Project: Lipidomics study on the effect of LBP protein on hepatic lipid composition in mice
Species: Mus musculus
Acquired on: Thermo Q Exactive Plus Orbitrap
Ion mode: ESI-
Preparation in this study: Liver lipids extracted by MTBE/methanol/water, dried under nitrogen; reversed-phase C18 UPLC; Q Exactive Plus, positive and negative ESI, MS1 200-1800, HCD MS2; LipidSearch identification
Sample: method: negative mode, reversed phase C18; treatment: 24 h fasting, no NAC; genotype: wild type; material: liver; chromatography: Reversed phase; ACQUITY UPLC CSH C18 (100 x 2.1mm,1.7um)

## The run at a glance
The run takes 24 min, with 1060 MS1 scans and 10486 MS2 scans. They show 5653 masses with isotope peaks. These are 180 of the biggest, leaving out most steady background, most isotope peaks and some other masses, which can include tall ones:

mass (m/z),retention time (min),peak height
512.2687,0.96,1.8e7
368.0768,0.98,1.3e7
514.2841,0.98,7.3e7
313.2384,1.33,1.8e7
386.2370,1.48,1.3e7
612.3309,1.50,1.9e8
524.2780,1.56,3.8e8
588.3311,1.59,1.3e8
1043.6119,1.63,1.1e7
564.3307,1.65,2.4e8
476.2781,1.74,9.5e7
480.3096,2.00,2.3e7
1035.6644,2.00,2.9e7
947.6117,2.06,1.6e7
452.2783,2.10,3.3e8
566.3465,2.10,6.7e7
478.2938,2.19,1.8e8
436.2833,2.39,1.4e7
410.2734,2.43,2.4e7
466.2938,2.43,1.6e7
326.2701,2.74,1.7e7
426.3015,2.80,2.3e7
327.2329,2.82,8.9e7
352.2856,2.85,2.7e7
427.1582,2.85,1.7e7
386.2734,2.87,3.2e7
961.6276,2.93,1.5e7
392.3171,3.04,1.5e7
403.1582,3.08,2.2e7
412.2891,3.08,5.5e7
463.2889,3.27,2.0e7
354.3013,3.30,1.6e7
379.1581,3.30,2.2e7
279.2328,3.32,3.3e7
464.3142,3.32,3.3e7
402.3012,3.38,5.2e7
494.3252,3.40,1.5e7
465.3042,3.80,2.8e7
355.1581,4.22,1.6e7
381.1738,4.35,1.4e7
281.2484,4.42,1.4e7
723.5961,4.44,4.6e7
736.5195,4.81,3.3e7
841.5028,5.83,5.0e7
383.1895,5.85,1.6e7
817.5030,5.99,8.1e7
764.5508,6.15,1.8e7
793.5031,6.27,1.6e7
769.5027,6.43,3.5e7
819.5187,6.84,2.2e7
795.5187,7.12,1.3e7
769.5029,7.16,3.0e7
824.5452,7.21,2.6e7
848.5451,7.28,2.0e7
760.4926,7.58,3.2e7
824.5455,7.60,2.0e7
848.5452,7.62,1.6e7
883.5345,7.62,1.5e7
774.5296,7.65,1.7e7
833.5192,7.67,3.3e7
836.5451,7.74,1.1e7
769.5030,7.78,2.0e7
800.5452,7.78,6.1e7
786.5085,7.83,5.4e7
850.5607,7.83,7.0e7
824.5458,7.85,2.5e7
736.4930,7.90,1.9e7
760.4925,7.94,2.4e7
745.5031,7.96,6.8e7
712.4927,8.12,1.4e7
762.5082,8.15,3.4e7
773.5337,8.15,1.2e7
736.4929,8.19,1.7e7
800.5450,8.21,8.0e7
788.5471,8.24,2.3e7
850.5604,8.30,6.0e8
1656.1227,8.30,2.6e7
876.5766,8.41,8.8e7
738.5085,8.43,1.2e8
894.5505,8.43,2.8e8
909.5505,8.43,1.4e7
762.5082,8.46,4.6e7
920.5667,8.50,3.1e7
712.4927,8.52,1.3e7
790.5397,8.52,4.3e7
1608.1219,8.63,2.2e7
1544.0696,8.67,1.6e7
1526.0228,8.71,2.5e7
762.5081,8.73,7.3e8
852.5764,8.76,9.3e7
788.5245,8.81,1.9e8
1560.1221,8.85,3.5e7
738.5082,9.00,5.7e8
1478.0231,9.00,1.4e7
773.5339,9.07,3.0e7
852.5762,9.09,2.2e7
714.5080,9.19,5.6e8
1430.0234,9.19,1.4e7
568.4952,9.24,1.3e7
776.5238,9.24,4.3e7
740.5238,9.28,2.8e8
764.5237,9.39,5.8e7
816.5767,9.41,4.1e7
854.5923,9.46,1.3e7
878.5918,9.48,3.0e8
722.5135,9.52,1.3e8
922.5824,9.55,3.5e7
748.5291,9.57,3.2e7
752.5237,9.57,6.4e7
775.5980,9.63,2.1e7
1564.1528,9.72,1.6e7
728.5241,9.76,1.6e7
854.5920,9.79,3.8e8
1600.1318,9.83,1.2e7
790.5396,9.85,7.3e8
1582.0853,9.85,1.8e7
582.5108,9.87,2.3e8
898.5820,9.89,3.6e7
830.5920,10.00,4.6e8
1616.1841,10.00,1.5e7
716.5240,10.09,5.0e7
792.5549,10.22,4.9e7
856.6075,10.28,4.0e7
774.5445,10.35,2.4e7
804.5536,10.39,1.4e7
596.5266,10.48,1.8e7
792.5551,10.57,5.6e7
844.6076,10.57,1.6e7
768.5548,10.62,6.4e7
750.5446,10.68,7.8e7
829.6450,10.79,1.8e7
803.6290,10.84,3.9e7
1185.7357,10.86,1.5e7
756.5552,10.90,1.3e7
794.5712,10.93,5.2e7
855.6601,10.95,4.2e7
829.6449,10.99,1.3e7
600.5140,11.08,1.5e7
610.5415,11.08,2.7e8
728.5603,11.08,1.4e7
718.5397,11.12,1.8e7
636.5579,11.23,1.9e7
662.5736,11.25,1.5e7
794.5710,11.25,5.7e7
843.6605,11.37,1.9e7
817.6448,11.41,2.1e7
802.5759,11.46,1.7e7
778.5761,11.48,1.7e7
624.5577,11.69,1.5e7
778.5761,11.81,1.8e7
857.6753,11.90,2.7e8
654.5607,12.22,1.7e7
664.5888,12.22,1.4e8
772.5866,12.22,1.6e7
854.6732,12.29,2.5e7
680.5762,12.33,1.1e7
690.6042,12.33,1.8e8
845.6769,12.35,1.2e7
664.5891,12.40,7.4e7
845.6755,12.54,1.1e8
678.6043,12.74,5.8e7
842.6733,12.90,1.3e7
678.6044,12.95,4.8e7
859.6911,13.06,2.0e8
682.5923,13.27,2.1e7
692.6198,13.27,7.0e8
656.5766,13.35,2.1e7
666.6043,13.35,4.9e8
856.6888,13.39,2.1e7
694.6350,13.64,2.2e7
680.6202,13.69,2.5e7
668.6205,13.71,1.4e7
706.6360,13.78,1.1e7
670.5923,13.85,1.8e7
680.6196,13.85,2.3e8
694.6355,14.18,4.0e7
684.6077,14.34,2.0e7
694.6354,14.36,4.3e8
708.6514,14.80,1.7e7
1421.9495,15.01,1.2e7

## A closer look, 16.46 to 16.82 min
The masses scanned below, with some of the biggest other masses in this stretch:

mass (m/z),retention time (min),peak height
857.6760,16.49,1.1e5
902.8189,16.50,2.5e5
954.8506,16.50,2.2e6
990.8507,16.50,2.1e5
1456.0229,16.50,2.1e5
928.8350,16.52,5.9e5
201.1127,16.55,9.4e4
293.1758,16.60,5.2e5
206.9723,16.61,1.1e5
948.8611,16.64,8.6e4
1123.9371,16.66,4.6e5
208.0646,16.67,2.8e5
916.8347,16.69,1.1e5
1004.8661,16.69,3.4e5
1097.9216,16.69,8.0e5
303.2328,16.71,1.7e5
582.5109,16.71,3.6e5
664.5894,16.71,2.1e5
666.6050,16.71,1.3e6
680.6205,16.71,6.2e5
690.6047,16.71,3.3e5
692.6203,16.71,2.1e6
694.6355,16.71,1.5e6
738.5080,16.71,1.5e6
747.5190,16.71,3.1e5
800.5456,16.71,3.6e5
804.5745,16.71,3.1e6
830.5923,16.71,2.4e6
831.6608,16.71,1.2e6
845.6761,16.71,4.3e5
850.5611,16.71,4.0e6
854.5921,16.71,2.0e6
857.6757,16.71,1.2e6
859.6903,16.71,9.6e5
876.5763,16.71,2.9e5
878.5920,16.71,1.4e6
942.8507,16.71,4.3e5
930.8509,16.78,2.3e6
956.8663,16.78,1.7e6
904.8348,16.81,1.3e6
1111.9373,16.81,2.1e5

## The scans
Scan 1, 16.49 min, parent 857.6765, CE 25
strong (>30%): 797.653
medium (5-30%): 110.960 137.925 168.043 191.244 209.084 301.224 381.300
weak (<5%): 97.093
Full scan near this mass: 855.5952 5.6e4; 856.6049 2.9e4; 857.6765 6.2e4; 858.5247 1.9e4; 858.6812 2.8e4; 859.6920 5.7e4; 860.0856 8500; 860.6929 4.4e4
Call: Fragments are those of a sphingomyelin. Mass fits SM 42:2;O2, C47H93N2O6P, as [M+HCOO]-. Only the total of carbons and double bonds is known.

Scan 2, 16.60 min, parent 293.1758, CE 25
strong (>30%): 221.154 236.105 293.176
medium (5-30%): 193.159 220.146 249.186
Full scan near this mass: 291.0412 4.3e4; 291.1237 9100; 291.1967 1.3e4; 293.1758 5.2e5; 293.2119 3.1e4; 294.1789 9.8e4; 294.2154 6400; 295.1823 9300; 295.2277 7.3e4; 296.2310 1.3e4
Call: Fragments: 249.186 C16H25O2-, 221.154 C14H21O2-, 193.159 C13H21O-. Ion formula C17H25O4-; adduct and structure open. (p = 1.00)

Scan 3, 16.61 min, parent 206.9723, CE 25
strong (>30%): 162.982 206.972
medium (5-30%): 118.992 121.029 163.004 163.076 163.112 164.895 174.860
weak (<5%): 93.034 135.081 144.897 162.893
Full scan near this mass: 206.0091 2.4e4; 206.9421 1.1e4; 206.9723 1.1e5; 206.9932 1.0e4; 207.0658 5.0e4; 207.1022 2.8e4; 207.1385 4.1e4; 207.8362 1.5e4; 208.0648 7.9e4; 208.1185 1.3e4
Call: Likely inorganic or metal-containing ion. A better scan would help confirm this. (p = 0.78) The spectrum may be mixed.

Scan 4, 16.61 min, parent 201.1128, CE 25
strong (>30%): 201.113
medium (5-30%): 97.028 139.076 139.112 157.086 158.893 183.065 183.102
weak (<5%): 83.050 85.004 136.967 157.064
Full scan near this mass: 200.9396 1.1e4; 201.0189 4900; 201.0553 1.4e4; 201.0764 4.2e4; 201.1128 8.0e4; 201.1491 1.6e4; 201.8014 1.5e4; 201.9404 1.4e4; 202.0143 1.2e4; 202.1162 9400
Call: Assigned product ions: 183.102 C10H15O3-, 157.086 C8H13O3-, 139.112 C9H15O-, 139.076 C8H11O2-. Ion formula C10H17O4-; adduct and structure open. (p = 0.92)

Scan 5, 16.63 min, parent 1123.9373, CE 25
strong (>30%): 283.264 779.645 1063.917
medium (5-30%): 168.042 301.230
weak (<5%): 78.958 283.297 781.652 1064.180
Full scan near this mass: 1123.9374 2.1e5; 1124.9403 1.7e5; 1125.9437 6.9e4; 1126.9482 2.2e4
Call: Assigned product ions: 1063.917 C64H124N2O7P-, 779.645 C46H88N2O5P-. Best ion formula, uncertain: C66H128N2O9P-. (p = 0.67).
Structure candidates for C65H127N2O7P [M+HCOO]-, most likely first:
11% CCCCCCCCC=CCCCCCCCCCCCCCC(=O)NC(COP(=O)([O-])OCC[N+](C)(C)C)C(C=CCCCCCCCCCCCCC)OC(=O)CCCCCCCCCCCCCCCCC
8% CCCCCCCCC=CCCCCCCCCCCCCCCCC(=O)NC(COP(=O)([O-])OCC[N+](C)(C)C)C(C=CCCCCCCCCCCC)OC(=O)CCCCCCCCCCCCCCCCC
81% something else

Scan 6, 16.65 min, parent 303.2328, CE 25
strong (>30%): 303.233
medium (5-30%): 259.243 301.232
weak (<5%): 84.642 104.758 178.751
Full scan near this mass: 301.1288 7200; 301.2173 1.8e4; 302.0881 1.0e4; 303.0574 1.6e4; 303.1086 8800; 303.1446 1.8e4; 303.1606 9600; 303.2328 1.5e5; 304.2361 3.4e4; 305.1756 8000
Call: Ion formula C20H31O2-; adduct and structure open. A better scan would help confirm this.

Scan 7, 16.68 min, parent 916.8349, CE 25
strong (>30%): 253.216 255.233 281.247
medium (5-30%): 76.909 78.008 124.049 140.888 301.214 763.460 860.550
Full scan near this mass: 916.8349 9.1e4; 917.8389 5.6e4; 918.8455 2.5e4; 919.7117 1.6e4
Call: Best ion formula, uncertain: C58H110NO6-.

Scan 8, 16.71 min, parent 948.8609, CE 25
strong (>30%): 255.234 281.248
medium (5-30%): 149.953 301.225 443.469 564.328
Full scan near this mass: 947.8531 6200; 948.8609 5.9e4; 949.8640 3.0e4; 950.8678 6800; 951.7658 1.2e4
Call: Best ion formula, uncertain: C59H114NO7-. (p = 0.66)

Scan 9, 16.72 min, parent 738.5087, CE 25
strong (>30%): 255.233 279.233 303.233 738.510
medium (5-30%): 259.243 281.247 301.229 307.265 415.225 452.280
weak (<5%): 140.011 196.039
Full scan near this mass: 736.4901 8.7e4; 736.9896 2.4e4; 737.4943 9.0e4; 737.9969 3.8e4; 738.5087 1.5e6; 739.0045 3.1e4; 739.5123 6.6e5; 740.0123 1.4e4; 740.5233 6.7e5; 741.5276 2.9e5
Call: Fragment formulas: 303.233 C20H31O2-, 279.233 C18H31O2-, 259.243 C19H31-, 255.233 C16H31O2-. phosphatidylethanolamine; PE 36:4; C41H74NO8P; [M-H]-. Sum composition; the individual chains are not resolved.

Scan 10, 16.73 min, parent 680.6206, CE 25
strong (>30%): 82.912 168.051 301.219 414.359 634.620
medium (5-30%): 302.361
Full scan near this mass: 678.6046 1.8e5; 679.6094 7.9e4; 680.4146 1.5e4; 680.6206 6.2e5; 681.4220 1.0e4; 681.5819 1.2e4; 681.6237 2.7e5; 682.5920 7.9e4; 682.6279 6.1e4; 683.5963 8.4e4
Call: Ion formula C42H82NO5-; adduct and structure open.

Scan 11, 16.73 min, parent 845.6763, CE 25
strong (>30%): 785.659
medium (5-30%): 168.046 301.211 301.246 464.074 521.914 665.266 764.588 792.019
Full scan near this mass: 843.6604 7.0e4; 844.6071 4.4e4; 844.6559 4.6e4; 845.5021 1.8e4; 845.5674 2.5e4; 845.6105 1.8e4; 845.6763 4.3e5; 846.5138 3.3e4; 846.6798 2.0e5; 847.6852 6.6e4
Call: Best ion formula, uncertain: C47H94N2O8P-.

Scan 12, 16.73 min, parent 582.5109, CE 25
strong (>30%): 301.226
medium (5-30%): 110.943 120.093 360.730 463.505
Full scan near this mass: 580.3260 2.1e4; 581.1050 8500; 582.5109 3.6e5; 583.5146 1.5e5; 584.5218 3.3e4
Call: Best ion formula, uncertain: C35H68NO5-. Some main peaks are unassigned, so the spectrum may be mixed.

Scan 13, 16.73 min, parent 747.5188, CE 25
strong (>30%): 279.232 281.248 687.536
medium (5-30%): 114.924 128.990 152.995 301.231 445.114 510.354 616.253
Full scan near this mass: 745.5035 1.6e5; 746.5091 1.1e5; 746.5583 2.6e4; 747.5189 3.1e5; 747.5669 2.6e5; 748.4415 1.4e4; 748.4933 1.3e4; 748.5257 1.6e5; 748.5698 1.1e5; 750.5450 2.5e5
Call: Fragment formulas: 281.248 C18H33O2-, 279.232 C18H31O2-, 152.995 C3H6O5P-. Best ion formula, uncertain: C40H76O10P-. (p = 0.84) Likely class: Glycerophospholipids.

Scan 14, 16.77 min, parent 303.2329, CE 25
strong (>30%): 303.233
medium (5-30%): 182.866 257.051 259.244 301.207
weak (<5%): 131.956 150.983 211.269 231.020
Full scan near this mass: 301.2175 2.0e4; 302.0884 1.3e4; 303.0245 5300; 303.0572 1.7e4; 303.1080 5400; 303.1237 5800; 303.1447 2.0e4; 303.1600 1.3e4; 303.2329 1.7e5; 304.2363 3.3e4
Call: Best ion formula, uncertain: C20H31O2-. Possibly formed in the source.

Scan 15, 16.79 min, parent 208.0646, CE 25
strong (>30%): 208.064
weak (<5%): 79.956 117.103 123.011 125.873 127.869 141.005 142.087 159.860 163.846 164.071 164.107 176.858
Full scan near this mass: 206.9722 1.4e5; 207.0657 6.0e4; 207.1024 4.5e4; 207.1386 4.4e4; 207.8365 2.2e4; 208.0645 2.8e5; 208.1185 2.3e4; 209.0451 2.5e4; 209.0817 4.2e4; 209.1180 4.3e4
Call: Likely inorganic or metal-containing ion. (p = 0.80)

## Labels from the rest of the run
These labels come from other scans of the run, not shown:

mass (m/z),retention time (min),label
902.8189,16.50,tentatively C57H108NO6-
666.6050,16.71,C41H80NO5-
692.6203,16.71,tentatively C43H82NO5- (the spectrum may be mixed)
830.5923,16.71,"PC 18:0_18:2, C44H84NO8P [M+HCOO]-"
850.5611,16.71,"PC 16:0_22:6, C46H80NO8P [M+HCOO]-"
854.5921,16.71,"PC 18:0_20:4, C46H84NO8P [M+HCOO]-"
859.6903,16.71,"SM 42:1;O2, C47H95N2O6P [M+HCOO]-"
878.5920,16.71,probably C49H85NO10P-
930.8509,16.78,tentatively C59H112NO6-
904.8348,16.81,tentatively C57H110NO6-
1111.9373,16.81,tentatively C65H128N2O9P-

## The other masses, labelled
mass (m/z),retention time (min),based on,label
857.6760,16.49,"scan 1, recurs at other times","SM 42:2;O2, C47H93N2O6P [M+HCOO]- (perhaps background, or a peak's tail)"
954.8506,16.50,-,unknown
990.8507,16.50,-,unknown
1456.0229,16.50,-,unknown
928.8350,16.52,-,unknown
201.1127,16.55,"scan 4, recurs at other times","C10H17O4- (perhaps background, or a peak's tail)"
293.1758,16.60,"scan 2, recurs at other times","C17H25O4- (perhaps background, or a peak's tail)"
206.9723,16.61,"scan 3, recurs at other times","probably an inorganic or metal-containing ion (perhaps background, or a peak's tail)"
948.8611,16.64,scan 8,tentatively C59H114NO7-
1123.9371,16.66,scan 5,tentatively C66H128N2O9P-
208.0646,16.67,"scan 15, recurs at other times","probably an inorganic or metal-containing ion (perhaps background, or a peak's tail)"
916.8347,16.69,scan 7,tentatively C58H110NO6-
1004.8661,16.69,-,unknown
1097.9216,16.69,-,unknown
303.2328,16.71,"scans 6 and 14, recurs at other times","probably C20H31O2- (perhaps background, or a peak's tail)"
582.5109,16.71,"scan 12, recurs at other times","tentatively C35H68NO5- (the spectrum may be mixed) (perhaps background, or a peak's tail)"
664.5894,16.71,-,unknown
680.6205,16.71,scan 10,probably C42H82NO5-
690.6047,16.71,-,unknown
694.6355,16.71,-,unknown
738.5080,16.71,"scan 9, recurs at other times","PE 36:4, C41H74NO8P [M-H]- (perhaps background, or a peak's tail)"
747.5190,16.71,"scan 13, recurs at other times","tentatively C40H76O10P- (perhaps background, or a peak's tail)"
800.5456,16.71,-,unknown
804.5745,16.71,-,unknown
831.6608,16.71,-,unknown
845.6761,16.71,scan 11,tentatively C47H94N2O8P-
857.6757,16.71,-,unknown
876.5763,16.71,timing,probably [M-H+HCOONa]- of the molecule that gives 854.5921 (PC 18:0_20:4)
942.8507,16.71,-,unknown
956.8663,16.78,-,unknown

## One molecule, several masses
- At 16.71 min, 2 masses probably come from one molecule, PC 18:0_20:4 (C46H84NO8P): 854.5921 [M+HCOO]- and 876.5763 [M-H+HCOONa]-.